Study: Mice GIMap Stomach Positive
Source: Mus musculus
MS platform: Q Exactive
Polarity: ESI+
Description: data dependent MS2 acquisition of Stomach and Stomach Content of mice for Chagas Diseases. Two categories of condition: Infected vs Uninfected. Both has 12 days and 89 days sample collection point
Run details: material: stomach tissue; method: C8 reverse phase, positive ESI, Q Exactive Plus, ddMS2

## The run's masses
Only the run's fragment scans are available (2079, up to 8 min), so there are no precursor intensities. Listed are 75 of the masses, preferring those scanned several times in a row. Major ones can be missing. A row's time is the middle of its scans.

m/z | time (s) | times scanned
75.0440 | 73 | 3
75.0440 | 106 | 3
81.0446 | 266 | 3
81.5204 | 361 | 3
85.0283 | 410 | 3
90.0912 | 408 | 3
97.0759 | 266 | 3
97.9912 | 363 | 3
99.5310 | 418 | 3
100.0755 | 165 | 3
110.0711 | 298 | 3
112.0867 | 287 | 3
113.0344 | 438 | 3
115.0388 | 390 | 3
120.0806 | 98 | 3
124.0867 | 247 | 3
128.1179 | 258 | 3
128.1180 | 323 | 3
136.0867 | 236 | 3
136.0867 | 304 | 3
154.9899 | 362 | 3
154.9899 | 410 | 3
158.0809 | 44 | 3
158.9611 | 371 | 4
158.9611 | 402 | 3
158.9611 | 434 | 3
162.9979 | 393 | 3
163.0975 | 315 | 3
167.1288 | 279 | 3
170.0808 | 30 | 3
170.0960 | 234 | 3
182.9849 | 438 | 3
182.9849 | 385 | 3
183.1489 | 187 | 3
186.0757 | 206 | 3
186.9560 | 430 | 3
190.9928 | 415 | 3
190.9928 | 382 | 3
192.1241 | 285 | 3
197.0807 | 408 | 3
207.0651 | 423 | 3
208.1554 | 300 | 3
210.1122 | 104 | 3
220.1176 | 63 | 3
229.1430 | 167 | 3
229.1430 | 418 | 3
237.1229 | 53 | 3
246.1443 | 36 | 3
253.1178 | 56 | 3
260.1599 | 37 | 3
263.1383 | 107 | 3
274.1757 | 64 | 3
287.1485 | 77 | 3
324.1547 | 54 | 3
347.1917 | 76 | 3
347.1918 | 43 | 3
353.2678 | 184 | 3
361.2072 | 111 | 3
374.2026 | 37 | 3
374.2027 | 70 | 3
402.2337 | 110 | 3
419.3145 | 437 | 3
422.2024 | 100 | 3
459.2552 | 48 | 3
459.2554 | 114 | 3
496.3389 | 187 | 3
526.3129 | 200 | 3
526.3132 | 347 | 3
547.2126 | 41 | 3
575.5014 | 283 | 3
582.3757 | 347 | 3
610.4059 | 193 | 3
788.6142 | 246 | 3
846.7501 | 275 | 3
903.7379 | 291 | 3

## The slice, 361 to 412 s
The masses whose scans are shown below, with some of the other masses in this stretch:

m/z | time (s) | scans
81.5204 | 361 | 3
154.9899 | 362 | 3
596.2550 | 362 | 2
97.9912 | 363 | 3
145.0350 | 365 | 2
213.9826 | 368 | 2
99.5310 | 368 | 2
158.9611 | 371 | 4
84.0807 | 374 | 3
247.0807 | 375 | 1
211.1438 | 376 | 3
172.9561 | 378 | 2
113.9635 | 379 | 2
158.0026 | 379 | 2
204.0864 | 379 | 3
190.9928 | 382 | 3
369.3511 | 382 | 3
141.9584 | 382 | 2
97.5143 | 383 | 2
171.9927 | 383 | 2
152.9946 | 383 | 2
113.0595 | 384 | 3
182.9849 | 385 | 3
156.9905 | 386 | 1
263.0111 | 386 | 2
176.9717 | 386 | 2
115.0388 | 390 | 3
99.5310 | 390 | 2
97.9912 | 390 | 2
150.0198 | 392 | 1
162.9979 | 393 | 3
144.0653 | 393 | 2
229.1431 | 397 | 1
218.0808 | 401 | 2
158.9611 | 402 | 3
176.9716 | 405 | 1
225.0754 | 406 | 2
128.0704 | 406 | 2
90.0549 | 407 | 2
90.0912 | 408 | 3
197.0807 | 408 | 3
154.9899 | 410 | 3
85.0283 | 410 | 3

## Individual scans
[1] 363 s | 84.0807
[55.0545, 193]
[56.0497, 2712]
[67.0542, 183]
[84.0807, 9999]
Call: Composition C5H10N+; not identified further.
Fragment ions: 55.0545 C4H7+ (loss of CH3N); 56.0497 C3H6N+ (loss of C2H4); 67.0542 C5H7+ (loss of NH3); 84.0807 C5H10N+ (precursor)
Candidates, with the chance of each: Prolinol, OCC1CCCN1 as [M+H-H2O]+: 0.21; piperidin-3-ol, OC1CCCNC1 as [M+H-H2O]+: 0.10; Tetrahydropyridine, C1=CNCCC1 as [M+H]+: 0.05; none of these: 0.64

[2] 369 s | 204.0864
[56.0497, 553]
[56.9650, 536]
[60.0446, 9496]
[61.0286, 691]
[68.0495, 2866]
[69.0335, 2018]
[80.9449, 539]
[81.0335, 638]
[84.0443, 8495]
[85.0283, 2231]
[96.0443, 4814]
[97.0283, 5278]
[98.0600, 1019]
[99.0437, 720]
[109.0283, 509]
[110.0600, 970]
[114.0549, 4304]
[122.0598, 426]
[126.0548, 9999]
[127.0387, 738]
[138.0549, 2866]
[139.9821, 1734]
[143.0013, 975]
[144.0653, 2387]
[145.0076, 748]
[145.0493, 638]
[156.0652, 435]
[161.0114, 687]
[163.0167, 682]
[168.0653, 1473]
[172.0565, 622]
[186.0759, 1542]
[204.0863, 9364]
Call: Composition C8H14NO5+; not identified further. Class: Organooxygen compounds.
Fragment ions: 56.0497 C3H6N+ (loss of C5H8O5); 60.0446 C2H6NO+ (loss of C6H8O4); 61.0286 C2H5O2+ (loss of C6H9NO3); 68.0495 C4H6N+ (loss of C4H8O5); 69.0335 C4H5O+ (loss of C4H9NO4); 81.0335 C5H5O+ (loss of C3H9NO4); 84.0443 C4H6NO+ (loss of C4H8O4); 85.0283 C4H5O2+ (loss of C4H9NO3); 96.0443 C5H6NO+ (loss of C3H8O4); 97.0283 C5H5O2+ (loss of C3H9NO3); 98.0600 C5H8NO+ (loss of C3H6O4); 99.0437 C5H7O2+ (loss of C3H7NO3); 109.0283 C6H5O2+; 110.0600 C6H8NO+ (loss of C2H6O4); 114.0549 C5H8NO2+ (loss of C3H6O3); 122.0598 C7H8NO+; 126.0548 C6H8NO2+ (loss of C2H6O3); 127.0387 C6H7O3+ (loss of C2H7NO2); 138.0549 C7H8NO2+; 144.0653 C6H10NO3+ (loss of C2H4O2); 145.0493 C6H9O4+ (loss of C2H5NO); 156.0652 C7H10NO3+ (loss of CH4O2); 168.0653 C8H10NO3+ (loss of 2 H2O); 186.0759 C8H12NO4+ (loss of H2O); 204.0863 C8H14NO5+ (precursor)

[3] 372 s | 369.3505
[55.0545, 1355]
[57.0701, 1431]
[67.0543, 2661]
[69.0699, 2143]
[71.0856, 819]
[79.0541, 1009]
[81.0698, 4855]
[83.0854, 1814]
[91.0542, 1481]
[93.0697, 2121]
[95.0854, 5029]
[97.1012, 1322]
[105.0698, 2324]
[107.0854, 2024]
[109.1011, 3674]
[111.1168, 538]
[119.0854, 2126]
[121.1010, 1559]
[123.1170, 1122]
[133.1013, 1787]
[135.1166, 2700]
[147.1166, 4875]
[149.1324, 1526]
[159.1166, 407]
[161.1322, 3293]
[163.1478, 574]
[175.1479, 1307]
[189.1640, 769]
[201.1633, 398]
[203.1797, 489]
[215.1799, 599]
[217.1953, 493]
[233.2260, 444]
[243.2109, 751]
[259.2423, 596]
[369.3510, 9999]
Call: Composition C27H45+; not identified further. Class: Steroids and steroid derivatives.
Fragment ions: 55.0545 C4H7+; 57.0701 C4H9+; 67.0543 C5H7+; 69.0699 C5H9+; 71.0856 C5H11+; 79.0541 C6H7+; 81.0698 C6H9+; 83.0854 C6H11+; 91.0542 C7H7+; 93.0697 C7H9+; 95.0854 C7H11+; 97.1012 C7H13+; 105.0698 C8H9+; 107.0854 C8H11+; 109.1011 C8H13+; 111.1168 C8H15+; 119.0854 C9H11+; 121.1010 C9H13+; 123.1170 C9H15+; 133.1013 C10H13+; 135.1166 C10H15+; 147.1166 C11H15+; 149.1324 C11H17+; 159.1166 C12H15+; 161.1322 C12H17+; 163.1478 C12H19+; 175.1479 C13H19+ (loss of C14H26); 189.1640 C14H21+ (loss of C13H24); 201.1633 C15H21+ (loss of C12H24); 203.1797 C15H23+ (loss of C12H22); 215.1799 C16H23+ (loss of C11H22); 217.1953 C16H25+ (loss of C11H20); 233.2260 C17H29+ (loss of C10H16); 243.2109 C18H27+ (loss of C9H18); 259.2423 C19H31+ (loss of C8H14); 369.3510 C27H45+ (precursor)

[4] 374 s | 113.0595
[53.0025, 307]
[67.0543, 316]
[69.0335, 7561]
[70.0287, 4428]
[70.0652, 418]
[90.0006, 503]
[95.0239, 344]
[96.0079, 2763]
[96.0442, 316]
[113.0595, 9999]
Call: Composition C6H9O2+; not identified further. Class: Carboxylic acids and derivatives.
Fragment ions: 53.0025 C3HO+ (loss of C3H8O); 67.0543 C5H7+ (loss of CH2O2); 69.0335 C4H5O+ (loss of C2H4O); 113.0595 C6H9O2+ (precursor)
Candidates for C6H10O3 [M+H-H2O]+, with the chance of each: (Hydroxyethyl)methacrylate, C=C(C)C(=O)OCCO: 0.49; none of these: 0.51

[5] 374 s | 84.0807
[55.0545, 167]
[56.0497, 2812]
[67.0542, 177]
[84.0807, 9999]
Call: Composition C5H10N+; not identified further.
Fragment ions: 55.0545 C4H7+ (loss of CH3N); 56.0497 C3H6N+ (loss of C2H4); 67.0542 C5H7+ (loss of NH3); 84.0807 C5H10N+ (precursor)
Candidates, with the chance of each: Prolinol, OCC1CCCN1 as [M+H-H2O]+: 0.11; piperidin-3-ol, OC1CCCNC1 as [M+H-H2O]+: 0.10; Tetrahydropyridine, C1=CNCCC1 as [M+H]+: 0.05; none of these: 0.74

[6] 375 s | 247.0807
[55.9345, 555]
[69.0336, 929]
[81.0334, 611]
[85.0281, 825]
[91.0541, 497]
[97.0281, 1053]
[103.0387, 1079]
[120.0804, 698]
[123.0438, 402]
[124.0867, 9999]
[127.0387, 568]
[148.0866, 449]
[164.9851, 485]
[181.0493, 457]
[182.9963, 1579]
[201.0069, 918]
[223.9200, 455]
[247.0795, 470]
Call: Ion formula probably C10H15O7+. This spectrum alone may not be enough to confirm it. Much of the strong signal is not assigned to this ion.

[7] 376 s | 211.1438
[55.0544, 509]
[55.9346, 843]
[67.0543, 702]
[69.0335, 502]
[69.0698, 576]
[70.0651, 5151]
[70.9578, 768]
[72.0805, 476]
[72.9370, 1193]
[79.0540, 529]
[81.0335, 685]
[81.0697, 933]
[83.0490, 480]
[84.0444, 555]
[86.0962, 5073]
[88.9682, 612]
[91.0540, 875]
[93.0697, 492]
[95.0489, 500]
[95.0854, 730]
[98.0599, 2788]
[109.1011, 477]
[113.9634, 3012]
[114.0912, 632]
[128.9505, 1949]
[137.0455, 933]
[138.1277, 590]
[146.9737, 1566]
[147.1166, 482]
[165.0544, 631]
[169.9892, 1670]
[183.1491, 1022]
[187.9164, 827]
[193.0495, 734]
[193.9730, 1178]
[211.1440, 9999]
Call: Composition C11H19N2O2+; not identified further. Class: Carboxylic acids and derivatives.
Fragment ions: 55.0544 C4H7+ (loss of C7H12N2O2); 67.0543 C5H7+ (loss of C6H12N2O2); 69.0335 C4H5O+ (loss of C7H14N2O); 69.0698 C5H9+ (loss of C6H10N2O2); 70.0651 C4H8N+ (loss of C7H11NO2); 72.0805 C4H10N+ (loss of C7H9NO2); 79.0540 C6H7+ (loss of C5H12N2O2); 81.0335 C5H5O+ (loss of C6H14N2O); 81.0697 C6H9+ (loss of C5H10N2O2); 83.0490 C5H7O+ (loss of C6H12N2O); 84.0444 C4H6NO+ (loss of C7H13NO); 86.0962 C5H12N+ (loss of C6H7NO2); 91.0540 C7H7+ (loss of C4H12N2O2); 93.0697 C7H9+ (loss of C4H10N2O2); 95.0489 C6H7O+ (loss of C5H12N2O); 95.0854 C7H11+ (loss of C4H8N2O2); 98.0599 C5H8NO+ (loss of C6H11NO); 109.1011 C8H13+ (loss of C3H6N2O2); 114.0912 C6H12NO+ (loss of C5H7NO); 138.1277 C9H16N+ (loss of C2H3NO2); 183.1491 C10H19N2O+ (loss of CO); 211.1440 C11H19N2O2+ (precursor)
Candidates, with the chance of each: Pro-ile, CCC(C)C(NC(=O)C1CCCN1)C(=O)O as [M+H-H2O]+: 0.06; Cyclo(proline-leucine), CC(C)CC1NC(=O)C2CCCN2C1=O as [M+H]+: 0.06; none of these: 0.88

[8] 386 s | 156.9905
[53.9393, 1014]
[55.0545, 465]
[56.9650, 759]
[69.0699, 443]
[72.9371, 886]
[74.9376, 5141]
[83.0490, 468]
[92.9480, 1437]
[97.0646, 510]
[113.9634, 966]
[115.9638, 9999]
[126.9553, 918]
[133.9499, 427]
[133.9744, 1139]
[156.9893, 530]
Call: Reads as inorganic or metal-containing ion.

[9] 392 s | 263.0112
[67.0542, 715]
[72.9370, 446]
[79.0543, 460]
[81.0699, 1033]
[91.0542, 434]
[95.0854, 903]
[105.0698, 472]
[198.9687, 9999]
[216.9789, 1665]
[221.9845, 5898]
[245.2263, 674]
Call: Reads as iron adduct ion (FeC10H11N2O3+).

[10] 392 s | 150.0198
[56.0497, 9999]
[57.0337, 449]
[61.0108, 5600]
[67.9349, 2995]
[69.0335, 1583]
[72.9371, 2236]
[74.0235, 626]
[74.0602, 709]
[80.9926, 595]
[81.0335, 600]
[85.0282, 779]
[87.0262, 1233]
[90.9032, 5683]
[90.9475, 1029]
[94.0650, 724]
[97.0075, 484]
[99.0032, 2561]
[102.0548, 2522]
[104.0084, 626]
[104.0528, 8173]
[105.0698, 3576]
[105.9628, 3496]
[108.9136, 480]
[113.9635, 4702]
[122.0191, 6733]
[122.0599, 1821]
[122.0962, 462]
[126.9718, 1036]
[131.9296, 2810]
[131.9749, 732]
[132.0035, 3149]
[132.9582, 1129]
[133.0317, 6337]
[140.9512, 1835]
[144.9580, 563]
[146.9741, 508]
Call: Precursor loses C3H9N to 90.9475. Small ions: 85.0282 C4H5O2+, 74.0235 C2H4NO2+.

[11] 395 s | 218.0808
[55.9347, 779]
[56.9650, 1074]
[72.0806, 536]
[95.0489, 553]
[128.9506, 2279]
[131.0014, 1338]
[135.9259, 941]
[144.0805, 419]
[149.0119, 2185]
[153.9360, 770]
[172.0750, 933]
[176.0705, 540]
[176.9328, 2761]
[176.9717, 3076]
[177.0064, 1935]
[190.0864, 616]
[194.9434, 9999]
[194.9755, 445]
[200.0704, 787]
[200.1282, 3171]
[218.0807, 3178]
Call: Ion formula probably C12H12NO3+. This spectrum alone may not be enough to confirm it. Much of the strong signal is not assigned to this ion.

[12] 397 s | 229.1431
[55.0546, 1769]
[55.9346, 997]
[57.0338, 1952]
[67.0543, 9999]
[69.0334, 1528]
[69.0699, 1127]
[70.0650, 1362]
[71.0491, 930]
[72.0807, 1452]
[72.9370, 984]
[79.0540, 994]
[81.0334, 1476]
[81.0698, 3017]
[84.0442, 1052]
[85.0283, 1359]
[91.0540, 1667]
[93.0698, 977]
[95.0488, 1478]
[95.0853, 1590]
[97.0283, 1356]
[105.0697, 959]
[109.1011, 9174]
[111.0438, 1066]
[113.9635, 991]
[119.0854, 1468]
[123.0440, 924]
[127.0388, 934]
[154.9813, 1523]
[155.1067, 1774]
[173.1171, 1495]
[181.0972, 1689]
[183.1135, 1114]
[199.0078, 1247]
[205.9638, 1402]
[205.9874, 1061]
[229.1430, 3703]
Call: Small ions: 173.1171 C9H17O3+, 155.1067 C9H15O2+, 127.0388 C6H7O3+, 111.0438 C6H7O2+, 109.1011 C8H13+, 97.0283 C5H5O2+, 95.0853 C7H11+, 95.0488 C6H7O+, 93.0698 C7H9+, 85.0283 C4H5O2+, 81.0698 C6H9+, 81.0334 C5H5O+, 79.0540 C6H7+, 72.0807 C4H10N+, 71.0491 C4H7O+, 70.0650 C4H8N+, 69.0699 C5H9+, 69.0334 C4H5O+, 67.0543 C5H7+, 57.0338 C3H5O+, 55.0546 C4H7+.

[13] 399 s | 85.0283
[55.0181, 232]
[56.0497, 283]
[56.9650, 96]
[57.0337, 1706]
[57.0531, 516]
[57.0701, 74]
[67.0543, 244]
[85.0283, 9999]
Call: Likely formula C4H4O2 ([M+H]+, ion C4H5O2+). This scan alone may not settle the call.
Fragment ions: 55.0181 C3H3O+ (loss of CH2O); 57.0337 C3H5O+ (loss of CO); 85.0283 C4H5O2+ (precursor)
Candidates for C4H4O2 [M+H]+, with the chance of each: 2(5H)-Furanone, O=C1C=CCO1: 0.16; 2-methoxycycloprop-2-en-1-one, COc1cc1=O: 0.03; none of these: 0.81

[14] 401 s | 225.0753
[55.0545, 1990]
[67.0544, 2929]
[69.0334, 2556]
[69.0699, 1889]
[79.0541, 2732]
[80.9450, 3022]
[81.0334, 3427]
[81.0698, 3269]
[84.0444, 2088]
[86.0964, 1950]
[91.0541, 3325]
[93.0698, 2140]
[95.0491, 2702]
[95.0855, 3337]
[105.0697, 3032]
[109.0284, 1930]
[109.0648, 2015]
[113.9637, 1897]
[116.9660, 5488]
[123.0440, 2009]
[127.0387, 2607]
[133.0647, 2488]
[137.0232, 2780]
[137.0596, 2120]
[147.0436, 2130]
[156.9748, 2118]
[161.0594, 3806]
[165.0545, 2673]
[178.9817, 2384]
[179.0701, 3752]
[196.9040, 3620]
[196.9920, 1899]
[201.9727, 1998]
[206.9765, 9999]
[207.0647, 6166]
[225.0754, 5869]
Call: Precursor loses H2O to 207.0647, CH2O2 to 179.0701, C2H4O2 to 165.0545, CH2O2 + H2O to 161.0594. Small ions: 137.0596 C8H9O2+, 127.0387 C6H7O3+, 123.0440 C7H7O2+, 109.0648 C7H9O+, 109.0284 C6H5O2+, 105.0697 C8H9+, 95.0855 C7H11+, 95.0491 C6H7O+, 93.0698 C7H9+, 91.0541 C7H7+, 84.0444 C4H6NO+, 81.0698 C6H9+, 81.0334 C5H5O+, 79.0541 C6H7+, 69.0699 C5H9+, 69.0334 C4H5O+, 67.0544 C5H7+, 55.0545 C4H7+. Often a marker: 91.0541 (benzyl or tropylium), 84.0444 (glutamate or glutamine fragment); isomers are possible.

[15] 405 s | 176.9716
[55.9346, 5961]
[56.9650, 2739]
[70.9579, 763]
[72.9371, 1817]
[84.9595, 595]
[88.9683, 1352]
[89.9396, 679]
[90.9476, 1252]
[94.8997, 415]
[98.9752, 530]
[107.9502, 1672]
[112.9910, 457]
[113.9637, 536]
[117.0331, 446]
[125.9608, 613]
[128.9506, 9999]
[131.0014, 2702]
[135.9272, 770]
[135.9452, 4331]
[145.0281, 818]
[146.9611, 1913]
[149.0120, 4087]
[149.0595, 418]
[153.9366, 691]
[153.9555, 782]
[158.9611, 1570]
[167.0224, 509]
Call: Reads as inorganic or metal-containing ion.

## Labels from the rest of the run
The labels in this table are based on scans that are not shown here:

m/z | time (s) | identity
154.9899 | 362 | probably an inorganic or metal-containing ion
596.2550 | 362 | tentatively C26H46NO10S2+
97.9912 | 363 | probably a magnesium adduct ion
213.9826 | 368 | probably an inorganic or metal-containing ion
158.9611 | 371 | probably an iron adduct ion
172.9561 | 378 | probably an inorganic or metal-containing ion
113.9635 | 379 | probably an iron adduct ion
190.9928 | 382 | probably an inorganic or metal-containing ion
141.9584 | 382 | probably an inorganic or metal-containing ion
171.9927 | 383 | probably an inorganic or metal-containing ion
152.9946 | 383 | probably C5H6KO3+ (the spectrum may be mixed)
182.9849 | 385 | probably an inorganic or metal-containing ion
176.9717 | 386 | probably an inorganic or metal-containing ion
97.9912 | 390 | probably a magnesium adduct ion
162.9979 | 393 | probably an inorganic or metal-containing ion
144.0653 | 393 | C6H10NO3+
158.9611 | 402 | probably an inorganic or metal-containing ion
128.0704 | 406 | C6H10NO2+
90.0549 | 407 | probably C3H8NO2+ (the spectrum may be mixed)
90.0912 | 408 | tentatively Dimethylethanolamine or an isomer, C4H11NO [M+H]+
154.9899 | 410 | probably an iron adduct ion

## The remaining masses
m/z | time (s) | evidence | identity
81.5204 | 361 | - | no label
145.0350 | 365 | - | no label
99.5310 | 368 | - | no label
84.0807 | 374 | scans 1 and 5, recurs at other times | C5H10N+ (perhaps background, or a peak's tail)
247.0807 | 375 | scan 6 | tentatively C10H15O7+ (the spectrum may be mixed)
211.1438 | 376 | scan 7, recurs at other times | C11H19N2O2+ (perhaps background, or a peak's tail)
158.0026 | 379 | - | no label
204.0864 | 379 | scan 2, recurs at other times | C8H14NO5+ (perhaps background, or a peak's tail)
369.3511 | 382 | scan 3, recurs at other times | C27H45+ (perhaps background, or a peak's tail)
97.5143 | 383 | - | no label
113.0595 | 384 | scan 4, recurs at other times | C6H9O2+ (perhaps background, or a peak's tail)
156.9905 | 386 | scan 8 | probably an inorganic or metal-containing ion
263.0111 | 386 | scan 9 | probably an iron adduct ion
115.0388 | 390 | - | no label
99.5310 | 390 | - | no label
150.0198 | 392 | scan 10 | no label
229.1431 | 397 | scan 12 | no label
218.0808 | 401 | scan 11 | tentatively C12H12NO3+ (the spectrum may be mixed)
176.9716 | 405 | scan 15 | probably an inorganic or metal-containing ion
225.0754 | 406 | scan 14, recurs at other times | no label (perhaps background, or a peak's tail)
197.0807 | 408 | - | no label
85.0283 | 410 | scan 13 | probably C4H4O2 [M+H]+